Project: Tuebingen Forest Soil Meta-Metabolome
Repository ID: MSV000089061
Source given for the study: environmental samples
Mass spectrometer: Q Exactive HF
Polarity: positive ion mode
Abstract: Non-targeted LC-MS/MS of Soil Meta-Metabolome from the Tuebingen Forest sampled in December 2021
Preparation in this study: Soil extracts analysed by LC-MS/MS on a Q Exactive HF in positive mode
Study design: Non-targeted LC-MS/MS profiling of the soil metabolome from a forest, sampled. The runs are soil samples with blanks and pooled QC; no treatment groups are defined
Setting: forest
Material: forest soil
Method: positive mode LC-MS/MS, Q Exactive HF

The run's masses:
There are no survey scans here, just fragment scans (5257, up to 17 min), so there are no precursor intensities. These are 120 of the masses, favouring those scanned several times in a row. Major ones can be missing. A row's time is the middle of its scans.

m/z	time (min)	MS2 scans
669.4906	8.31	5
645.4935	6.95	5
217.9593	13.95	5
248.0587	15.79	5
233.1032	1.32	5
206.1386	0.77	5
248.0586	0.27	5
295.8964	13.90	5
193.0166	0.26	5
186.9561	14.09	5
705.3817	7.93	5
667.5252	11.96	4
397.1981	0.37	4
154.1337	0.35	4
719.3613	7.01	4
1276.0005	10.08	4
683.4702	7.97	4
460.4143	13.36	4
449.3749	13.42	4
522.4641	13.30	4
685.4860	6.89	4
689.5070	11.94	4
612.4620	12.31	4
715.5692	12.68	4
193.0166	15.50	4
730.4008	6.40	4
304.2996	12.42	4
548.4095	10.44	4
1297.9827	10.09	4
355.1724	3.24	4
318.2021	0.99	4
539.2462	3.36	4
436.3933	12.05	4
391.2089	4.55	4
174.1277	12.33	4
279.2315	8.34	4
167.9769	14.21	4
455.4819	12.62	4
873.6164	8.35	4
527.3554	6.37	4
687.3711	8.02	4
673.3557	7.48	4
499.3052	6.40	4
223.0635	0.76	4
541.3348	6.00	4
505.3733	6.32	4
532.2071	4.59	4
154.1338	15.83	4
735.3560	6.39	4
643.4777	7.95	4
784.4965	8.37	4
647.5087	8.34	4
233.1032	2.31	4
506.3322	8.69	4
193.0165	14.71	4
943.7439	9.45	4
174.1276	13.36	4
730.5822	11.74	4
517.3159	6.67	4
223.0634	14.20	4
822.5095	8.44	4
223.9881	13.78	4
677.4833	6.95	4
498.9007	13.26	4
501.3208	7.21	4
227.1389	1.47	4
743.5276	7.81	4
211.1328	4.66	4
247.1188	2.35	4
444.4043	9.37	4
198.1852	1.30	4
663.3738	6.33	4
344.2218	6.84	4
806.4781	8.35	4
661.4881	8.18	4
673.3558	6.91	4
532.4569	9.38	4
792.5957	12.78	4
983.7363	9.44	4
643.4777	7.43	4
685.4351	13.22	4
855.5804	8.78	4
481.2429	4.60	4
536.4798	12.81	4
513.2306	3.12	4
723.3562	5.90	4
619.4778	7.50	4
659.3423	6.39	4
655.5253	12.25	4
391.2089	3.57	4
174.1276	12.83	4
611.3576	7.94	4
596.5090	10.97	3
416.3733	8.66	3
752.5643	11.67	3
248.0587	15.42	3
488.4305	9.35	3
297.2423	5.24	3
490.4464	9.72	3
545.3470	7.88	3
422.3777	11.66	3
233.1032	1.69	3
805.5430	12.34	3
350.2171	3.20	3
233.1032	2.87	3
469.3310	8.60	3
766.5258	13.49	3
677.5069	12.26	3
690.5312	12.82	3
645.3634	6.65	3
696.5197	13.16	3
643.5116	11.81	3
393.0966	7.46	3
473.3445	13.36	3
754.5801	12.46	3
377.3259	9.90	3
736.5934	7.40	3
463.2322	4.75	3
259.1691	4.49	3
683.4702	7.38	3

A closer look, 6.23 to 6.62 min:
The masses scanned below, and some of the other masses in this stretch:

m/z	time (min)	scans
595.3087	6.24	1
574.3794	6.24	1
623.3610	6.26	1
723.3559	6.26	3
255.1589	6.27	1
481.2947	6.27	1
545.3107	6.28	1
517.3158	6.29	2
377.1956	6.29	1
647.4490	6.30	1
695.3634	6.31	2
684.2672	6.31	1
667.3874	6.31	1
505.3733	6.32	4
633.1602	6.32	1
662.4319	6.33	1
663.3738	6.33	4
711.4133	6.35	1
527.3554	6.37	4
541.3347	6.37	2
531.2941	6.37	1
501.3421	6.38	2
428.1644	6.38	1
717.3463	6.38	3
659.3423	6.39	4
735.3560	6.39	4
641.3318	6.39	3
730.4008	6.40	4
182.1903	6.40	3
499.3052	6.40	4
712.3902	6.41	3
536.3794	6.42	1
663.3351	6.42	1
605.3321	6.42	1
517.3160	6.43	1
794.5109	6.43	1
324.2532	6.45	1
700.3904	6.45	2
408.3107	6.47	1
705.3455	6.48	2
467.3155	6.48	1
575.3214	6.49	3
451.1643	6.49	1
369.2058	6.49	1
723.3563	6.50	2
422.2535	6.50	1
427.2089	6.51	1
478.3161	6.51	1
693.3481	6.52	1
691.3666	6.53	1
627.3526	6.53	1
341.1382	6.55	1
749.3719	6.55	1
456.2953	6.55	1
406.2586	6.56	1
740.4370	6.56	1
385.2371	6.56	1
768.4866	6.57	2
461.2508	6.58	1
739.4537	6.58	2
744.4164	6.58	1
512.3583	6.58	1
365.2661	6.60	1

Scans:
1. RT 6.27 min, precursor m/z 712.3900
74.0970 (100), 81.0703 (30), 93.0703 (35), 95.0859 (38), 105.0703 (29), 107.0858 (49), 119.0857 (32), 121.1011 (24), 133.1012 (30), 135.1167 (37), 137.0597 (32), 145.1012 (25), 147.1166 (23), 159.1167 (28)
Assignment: Best ion formula, uncertain: C36H58NO13+. Confidence 0.79.
Peak formulas, by exact mass:
- m/z 137.0597 C8H9O2+
- m/z 119.0857 C9H11+
- m/z 107.0858 C8H11+
- m/z 105.0703 C8H9+
- m/z 95.0859 C7H11+
- m/z 93.0703 C7H9+
- m/z 81.0703 C6H9+

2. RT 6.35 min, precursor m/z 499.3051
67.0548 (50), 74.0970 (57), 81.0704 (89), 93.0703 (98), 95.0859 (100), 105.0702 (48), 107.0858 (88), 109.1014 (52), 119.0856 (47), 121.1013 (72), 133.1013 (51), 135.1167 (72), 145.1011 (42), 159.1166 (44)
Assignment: Best ion formula, uncertain: C30H43O6+. Confidence 0.82.
Peak formulas, by exact mass:
- m/z 119.0856 C9H11+
- m/z 109.1014 C8H13+
- m/z 107.0858 C8H11+
- m/z 105.0702 C8H9+
- m/z 95.0859 C7H11+
- m/z 93.0703 C7H9+
- m/z 81.0704 C6H9+
- m/z 67.0548 C5H7+

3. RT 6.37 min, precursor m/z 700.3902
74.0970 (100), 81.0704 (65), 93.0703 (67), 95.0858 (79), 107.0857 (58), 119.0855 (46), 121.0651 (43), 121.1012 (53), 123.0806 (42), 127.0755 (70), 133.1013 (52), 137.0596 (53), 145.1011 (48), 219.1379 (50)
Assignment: Best ion formula, uncertain: C35H58NO13+. Confidence 0.65.
Peak formulas, by exact mass:
- m/z 219.1379 C14H19O2+
- m/z 137.0596 C8H9O2+
- m/z 127.0755 C7H11O2+
- m/z 123.0806 C8H11O+
- m/z 121.0651 C8H9O+
- m/z 119.0855 C9H11+
- m/z 107.0857 C8H11+
- m/z 95.0858 C7H11+
- m/z 93.0703 C7H9+
- m/z 81.0704 C6H9+

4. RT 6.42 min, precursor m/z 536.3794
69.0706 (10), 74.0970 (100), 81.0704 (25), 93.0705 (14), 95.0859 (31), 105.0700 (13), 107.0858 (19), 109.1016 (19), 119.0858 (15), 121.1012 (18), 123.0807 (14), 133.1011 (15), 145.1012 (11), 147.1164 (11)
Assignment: Low-mass fragments fit 123.0807 C8H11O+, 119.0858 C9H11+, 109.1016 C8H13+, 107.0858 C8H11+, 105.0700 C8H9+, 95.0859 C7H11+. No formula scored well. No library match.

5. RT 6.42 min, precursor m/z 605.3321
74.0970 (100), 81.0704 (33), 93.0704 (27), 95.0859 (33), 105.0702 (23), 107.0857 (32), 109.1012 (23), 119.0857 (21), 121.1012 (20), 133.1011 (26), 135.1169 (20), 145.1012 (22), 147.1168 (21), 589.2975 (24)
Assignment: Low-mass fragments fit 119.0857 C9H11+, 109.1012 C8H13+, 107.0857 C8H11+, 105.0702 C8H9+, 95.0859 C7H11+, 93.0704 C7H9+, 81.0704 C6H9+. No formula scored well. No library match.

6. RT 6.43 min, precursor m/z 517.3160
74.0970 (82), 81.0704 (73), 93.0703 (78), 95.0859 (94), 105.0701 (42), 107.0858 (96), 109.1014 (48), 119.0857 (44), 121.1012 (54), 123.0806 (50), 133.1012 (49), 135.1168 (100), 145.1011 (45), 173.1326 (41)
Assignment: Best ion formula, uncertain: C30H45O7+. Confidence 0.82.
Peak formulas, by exact mass:
- m/z 173.1326 C13H17+
- m/z 123.0806 C8H11O+
- m/z 119.0857 C9H11+
- m/z 109.1014 C8H13+
- m/z 107.0858 C8H11+
- m/z 105.0701 C8H9+
- m/z 95.0859 C7H11+
- m/z 93.0703 C7H9+
- m/z 81.0704 C6H9+

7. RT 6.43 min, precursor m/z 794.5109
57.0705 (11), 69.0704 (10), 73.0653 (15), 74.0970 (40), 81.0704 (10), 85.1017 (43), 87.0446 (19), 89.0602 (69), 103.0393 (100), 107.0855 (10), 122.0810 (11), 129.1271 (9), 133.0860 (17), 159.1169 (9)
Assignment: Low-mass fragments fit 129.1271 C8H17O+, 122.0810 C4H12NO3+, 107.0855 C8H11+, 103.0393 C4H7O3+, 89.0602 C4H9O2+, 85.1017 C6H13+, 81.0704 C6H9+, 73.0653 C4H9O+, 69.0704 C5H9+. No formula scored well. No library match.

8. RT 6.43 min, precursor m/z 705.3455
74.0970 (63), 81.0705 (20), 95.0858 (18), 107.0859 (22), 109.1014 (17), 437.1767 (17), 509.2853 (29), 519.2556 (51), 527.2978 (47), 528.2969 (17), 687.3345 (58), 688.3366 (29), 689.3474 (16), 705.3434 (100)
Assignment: Low-mass fragments fit 109.1014 C8H13+, 107.0859 C8H11+, 95.0858 C7H11+. No formula scored well. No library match.

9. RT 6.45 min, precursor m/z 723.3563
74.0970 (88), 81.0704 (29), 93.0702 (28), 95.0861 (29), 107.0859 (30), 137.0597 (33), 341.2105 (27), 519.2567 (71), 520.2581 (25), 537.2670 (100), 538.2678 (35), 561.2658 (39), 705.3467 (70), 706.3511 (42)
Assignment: Mass differences fit H2O to 705.3467. Low-mass fragments fit 137.0597 C8H9O2+, 107.0859 C8H11+, 95.0861 C7H11+, 93.0702 C7H9+, 81.0704 C6H9+. No formula scored well. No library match.

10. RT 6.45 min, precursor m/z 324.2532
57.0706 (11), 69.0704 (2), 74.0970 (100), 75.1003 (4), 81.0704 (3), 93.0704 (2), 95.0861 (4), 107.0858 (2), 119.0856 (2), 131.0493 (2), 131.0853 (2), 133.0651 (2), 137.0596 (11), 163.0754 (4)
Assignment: Ion formula C19H34NO3+; adduct and structure open. Confidence 1.00.
Peak formulas, by exact mass:
- m/z 137.0596 C8H9O2+
- m/z 95.0861 C7H11+
- m/z 57.0706 C4H9+

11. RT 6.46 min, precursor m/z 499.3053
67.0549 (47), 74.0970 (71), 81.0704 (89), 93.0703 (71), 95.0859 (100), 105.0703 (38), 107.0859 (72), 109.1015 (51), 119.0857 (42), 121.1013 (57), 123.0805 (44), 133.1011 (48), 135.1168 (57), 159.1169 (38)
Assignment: Best ion formula, uncertain: C30H43O6+. Confidence 0.82.
Peak formulas, by exact mass:
- m/z 123.0805 C8H11O+
- m/z 119.0857 C9H11+
- m/z 109.1015 C8H13+
- m/z 107.0859 C8H11+
- m/z 105.0703 C8H9+
- m/z 95.0859 C7H11+
- m/z 93.0703 C7H9+
- m/z 81.0704 C6H9+
- m/z 67.0549 C5H7+

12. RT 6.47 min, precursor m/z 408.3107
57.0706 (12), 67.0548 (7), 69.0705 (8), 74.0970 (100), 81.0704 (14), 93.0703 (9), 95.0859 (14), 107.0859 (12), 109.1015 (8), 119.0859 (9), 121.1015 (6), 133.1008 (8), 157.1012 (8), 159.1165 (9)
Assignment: Ion formula C24H42NO4+; adduct and structure open. Confidence 1.00.
Peak formulas, by exact mass:
- m/z 157.1012 C12H13+
- m/z 119.0859 C9H11+
- m/z 109.1015 C8H13+
- m/z 107.0859 C8H11+
- m/z 95.0859 C7H11+
- m/z 93.0703 C7H9+
- m/z 81.0704 C6H9+
- m/z 69.0705 C5H9+
- m/z 67.0548 C5H7+
- m/z 57.0706 C4H9+

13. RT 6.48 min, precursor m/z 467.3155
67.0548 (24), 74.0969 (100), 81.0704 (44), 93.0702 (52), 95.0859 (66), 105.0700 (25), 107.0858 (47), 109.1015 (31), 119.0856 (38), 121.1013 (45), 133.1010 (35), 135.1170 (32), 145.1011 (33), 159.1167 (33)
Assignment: Ion formula C30H43O4+; adduct and structure open. This ion alone may not settle the call. Confidence 0.92.
Peak formulas, by exact mass:
- m/z 119.0856 C9H11+
- m/z 109.1015 C8H13+
- m/z 107.0858 C8H11+
- m/z 105.0700 C8H9+
- m/z 95.0859 C7H11+
- m/z 93.0702 C7H9+
- m/z 81.0704 C6H9+
- m/z 67.0548 C5H7+

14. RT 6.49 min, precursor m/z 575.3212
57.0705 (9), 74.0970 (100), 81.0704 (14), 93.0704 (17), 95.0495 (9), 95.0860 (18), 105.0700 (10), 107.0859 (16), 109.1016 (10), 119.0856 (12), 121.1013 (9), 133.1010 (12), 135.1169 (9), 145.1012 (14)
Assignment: Low-mass fragments fit 119.0856 C9H11+, 109.1016 C8H13+, 107.0859 C8H11+, 105.0700 C8H9+, 95.0860 C7H11+, 95.0495 C6H7O+, 93.0704 C7H9+. No formula scored well. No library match.

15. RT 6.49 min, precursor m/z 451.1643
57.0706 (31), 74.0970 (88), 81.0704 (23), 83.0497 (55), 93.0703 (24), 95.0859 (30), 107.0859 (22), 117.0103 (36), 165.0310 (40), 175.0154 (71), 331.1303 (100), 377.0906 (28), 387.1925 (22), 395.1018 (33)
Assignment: Best ion formula, uncertain: C19H33O8P2+. Confidence 0.61.
Peak formulas, by exact mass:
- m/z 395.1018 C15H25O8P2+ (loss of C4H8)
- m/z 377.0906 C15H23O7P2+ (loss of C4H10O)
- m/z 175.0154 C6H8O4P+
- m/z 165.0310 C5H10O4P+
- m/z 107.0859 C8H11+
- m/z 95.0859 C7H11+
- m/z 93.0703 C7H9+
- m/z 83.0497 C5H7O+
- m/z 81.0704 C6H9+
- m/z 57.0706 C4H9+

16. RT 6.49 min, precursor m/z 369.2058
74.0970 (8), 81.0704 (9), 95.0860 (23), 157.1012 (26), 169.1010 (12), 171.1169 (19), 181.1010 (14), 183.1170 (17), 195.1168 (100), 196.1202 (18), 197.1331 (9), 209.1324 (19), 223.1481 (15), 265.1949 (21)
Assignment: Ion formula C23H29O4+; adduct and structure open. Confidence 0.91.
Peak formulas, by exact mass:
- m/z 265.1949 C20H25+
- m/z 223.1481 C17H19+
- m/z 209.1324 C16H17+
- m/z 197.1331 C15H17+
- m/z 195.1168 C15H15+
- m/z 183.1170 C14H15+
- m/z 181.1010 C14H13+
- m/z 171.1169 C13H15+
- m/z 169.1010 C13H13+
- m/z 157.1012 C12H13+
- m/z 95.0860 C7H11+
- m/z 81.0704 C6H9+

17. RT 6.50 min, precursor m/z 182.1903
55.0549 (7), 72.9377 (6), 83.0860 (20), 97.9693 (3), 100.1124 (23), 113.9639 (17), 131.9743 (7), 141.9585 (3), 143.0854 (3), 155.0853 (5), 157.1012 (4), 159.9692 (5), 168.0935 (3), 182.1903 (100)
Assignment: Ion formula C12H24N+; adduct and structure open.

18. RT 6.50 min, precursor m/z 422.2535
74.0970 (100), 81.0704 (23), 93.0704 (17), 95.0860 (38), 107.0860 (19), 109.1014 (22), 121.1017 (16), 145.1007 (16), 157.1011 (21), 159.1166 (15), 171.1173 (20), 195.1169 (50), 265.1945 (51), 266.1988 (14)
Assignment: Best ion formula, uncertain: C23H36NO6+. Confidence 0.89.
Peak formulas, by exact mass:
- m/z 265.1945 C20H25+
- m/z 195.1169 C15H15+
- m/z 171.1173 C13H15+
- m/z 157.1011 C12H13+
- m/z 109.1014 C8H13+
- m/z 107.0860 C8H11+
- m/z 95.0860 C7H11+
- m/z 93.0704 C7H9+
- m/z 81.0704 C6H9+

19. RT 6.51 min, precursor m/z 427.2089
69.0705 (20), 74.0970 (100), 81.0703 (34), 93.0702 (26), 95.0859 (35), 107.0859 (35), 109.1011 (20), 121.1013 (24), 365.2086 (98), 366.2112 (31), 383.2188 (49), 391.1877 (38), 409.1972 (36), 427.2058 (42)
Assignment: Best ion formula, uncertain: C23H32NaO6+. This ion alone may not settle the call. Confidence 0.87.
Peak formulas, by exact mass:
- m/z 427.2058 C23H32NaO6+ (precursor)
- m/z 383.2188 C22H32NaO4+ (loss of CO2)
- m/z 365.2086 C22H30NaO3+ (loss of CH2O3)
- m/z 109.1011 C8H13+
- m/z 107.0859 C8H11+
- m/z 95.0859 C7H11+
- m/z 93.0702 C7H9+
- m/z 81.0703 C6H9+
- m/z 69.0705 C5H9+

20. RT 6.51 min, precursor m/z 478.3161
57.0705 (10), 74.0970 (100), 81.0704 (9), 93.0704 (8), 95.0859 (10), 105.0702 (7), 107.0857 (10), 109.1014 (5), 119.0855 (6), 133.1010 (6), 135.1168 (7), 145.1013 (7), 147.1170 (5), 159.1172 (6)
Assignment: Best ion formula, uncertain: C27H44NO6+. Confidence 0.60.
Peak formulas, by exact mass:
- m/z 119.0855 C9H11+
- m/z 109.1014 C8H13+
- m/z 107.0857 C8H11+
- m/z 105.0702 C8H9+
- m/z 95.0859 C7H11+
- m/z 93.0704 C7H9+
- m/z 81.0704 C6H9+
- m/z 57.0705 C4H9+

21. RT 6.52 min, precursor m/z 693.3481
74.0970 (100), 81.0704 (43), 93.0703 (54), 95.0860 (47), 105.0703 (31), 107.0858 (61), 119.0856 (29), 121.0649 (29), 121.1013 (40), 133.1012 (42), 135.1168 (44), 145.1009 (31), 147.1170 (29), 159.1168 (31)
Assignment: Low-mass fragments fit 121.0649 C8H9O+, 119.0856 C9H11+, 107.0858 C8H11+, 105.0703 C8H9+, 95.0860 C7H11+, 93.0703 C7H9+, 81.0704 C6H9+. No formula scored well. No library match.

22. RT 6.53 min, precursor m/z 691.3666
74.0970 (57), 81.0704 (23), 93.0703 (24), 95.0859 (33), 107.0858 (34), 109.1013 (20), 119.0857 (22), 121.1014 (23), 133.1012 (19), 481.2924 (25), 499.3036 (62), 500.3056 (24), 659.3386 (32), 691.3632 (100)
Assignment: Low-mass fragments fit 119.0857 C9H11+, 109.1013 C8H13+, 107.0858 C8H11+, 95.0859 C7H11+, 93.0703 C7H9+, 81.0704 C6H9+, 74.0970 C4H12N+. No formula scored well. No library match.

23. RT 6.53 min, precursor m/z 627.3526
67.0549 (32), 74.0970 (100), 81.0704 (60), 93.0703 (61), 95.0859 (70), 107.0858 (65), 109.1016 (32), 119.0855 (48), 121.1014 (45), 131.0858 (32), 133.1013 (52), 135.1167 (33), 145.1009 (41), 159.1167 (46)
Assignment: Low-mass fragments fit 119.0855 C9H11+, 109.1016 C8H13+, 107.0858 C8H11+, 95.0859 C7H11+, 93.0703 C7H9+, 81.0704 C6H9+. No formula scored well. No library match.

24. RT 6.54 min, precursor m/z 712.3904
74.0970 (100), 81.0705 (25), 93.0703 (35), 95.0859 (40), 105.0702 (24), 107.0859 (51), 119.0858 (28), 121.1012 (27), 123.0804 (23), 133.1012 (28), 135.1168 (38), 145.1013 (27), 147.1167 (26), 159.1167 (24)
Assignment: Best ion formula, uncertain: C36H58NO13+. Confidence 0.79.
Peak formulas, by exact mass:
- m/z 123.0804 C8H11O+
- m/z 119.0858 C9H11+
- m/z 107.0859 C8H11+
- m/z 105.0702 C8H9+
- m/z 95.0859 C7H11+
- m/z 93.0703 C7H9+
- m/z 81.0705 C6H9+

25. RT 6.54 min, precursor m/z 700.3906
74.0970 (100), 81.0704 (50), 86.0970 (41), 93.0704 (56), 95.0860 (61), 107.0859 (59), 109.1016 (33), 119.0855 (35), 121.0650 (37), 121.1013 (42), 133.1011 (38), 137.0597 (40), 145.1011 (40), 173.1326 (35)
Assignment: Best ion formula, uncertain: C35H58NO13+. Confidence 0.65.
Peak formulas, by exact mass:
- m/z 173.1326 C13H17+
- m/z 137.0597 C8H9O2+
- m/z 121.0650 C8H9O+
- m/z 119.0855 C9H11+
- m/z 109.1016 C8H13+
- m/z 107.0859 C8H11+
- m/z 95.0860 C7H11+
- m/z 93.0704 C7H9+
- m/z 81.0704 C6H9+

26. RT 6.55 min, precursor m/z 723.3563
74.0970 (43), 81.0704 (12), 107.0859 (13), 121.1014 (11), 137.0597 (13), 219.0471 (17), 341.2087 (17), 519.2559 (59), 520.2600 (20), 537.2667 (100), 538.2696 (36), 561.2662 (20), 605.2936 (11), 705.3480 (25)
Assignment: Mass differences fit H2O to 705.3480. Low-mass fragments fit 137.0597 C8H9O2+, 107.0859 C8H11+, 81.0704 C6H9+. No formula scored well. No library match.

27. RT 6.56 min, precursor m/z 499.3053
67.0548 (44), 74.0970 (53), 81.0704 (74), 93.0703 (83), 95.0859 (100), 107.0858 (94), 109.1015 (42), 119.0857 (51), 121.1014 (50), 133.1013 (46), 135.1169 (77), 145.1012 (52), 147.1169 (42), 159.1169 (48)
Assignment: Best ion formula, uncertain: C30H43O6+. Confidence 0.82.
Peak formulas, by exact mass:
- m/z 119.0857 C9H11+
- m/z 109.1015 C8H13+
- m/z 107.0858 C8H11+
- m/z 95.0859 C7H11+
- m/z 93.0703 C7H9+
- m/z 81.0704 C6H9+
- m/z 67.0548 C5H7+

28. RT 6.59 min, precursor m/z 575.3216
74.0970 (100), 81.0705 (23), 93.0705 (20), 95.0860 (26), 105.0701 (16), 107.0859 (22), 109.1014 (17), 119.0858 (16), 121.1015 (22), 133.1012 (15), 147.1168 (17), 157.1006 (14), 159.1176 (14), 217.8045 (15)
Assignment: Low-mass fragments fit 119.0858 C9H11+, 109.1014 C8H13+, 107.0859 C8H11+, 105.0701 C8H9+, 95.0860 C7H11+. No formula scored well. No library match.

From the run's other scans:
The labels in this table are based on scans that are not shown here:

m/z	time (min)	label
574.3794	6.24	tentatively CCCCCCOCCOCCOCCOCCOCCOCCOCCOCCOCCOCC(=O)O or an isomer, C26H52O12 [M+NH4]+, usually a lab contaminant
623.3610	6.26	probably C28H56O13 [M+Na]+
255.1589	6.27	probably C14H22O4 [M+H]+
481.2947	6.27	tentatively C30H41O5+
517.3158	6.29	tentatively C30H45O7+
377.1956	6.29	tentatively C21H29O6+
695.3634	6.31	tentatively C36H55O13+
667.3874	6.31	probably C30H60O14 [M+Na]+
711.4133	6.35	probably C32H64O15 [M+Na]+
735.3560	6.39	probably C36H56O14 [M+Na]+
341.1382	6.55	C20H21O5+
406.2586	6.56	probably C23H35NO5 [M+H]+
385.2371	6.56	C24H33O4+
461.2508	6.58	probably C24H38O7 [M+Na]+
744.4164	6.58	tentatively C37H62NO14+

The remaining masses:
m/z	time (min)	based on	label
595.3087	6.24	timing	probably [M+K]+ of the molecule that gives 574.3794 (tentatively CCCCCCOCCOCCOCCOCCOCCOCCOCCOCCOCCOCC(=O)O or an isomer), usually a lab contaminant
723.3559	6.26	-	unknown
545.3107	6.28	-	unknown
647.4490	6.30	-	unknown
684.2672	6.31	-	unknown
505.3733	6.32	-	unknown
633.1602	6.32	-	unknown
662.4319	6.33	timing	probably [M+NH4]+ of the molecule that gives 667.3874 (C30H60O14)
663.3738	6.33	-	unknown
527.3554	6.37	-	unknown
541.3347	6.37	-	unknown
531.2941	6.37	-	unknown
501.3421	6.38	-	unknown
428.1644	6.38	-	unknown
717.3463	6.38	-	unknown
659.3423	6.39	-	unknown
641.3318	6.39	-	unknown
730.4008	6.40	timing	probably [M+NH4]+ of the molecule that gives 735.3560 (C36H56O14)
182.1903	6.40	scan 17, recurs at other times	probably C12H24N+ (perhaps background, or a peak's tail)
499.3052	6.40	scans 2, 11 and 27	tentatively C30H43O6+
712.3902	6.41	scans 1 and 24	tentatively C36H58NO13+
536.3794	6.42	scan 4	unknown
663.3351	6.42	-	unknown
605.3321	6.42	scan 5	unknown
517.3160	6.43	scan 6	tentatively C30H45O7+
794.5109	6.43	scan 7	unknown
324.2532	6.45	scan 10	C19H34NO3+
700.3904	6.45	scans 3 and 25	tentatively C35H58NO13+
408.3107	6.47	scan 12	C24H42NO4+
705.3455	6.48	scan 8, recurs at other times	unknown (perhaps background, or a peak's tail)
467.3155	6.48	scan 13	probably C30H43O4+
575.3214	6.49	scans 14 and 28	unknown
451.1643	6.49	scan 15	tentatively C19H33O8P2+
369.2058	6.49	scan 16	C23H29O4+
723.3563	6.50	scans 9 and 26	unknown
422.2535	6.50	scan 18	tentatively C23H36NO6+
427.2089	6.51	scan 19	tentatively C23H32NaO6+
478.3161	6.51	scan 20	tentatively C27H44NO6+
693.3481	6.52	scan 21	unknown
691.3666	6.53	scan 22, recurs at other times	unknown (perhaps background, or a peak's tail)
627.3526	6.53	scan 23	unknown
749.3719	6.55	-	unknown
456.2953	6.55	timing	probably [M+NH4]+ of the molecule that gives 461.2508 (C24H38O7)
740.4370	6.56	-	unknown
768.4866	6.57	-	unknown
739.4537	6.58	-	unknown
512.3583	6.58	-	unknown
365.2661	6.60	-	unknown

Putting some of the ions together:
- At 6.24 min, 2 masses probably come from one molecule, tentatively CCCCCCOCCOCCOCCOCCOCCOCCOCCOCCOCCOCC(=O)O or an isomer (C26H52O12), usually a lab contaminant: 574.3794 [M+NH4]+ and 595.3087 [M+K]+.
- At 6.31 min, 2 masses probably come from one molecule, C30H60O14: 667.3874 [M+Na]+ and 662.4319 [M+NH4]+.
- At 6.39 min, 2 masses probably come from one molecule, C36H56O14: 735.3560 [M+Na]+ and 730.4008 [M+NH4]+.
- At 6.58 min, 2 masses probably come from one molecule, C24H38O7: 461.2508 [M+Na]+ and 456.2953 [M+NH4]+.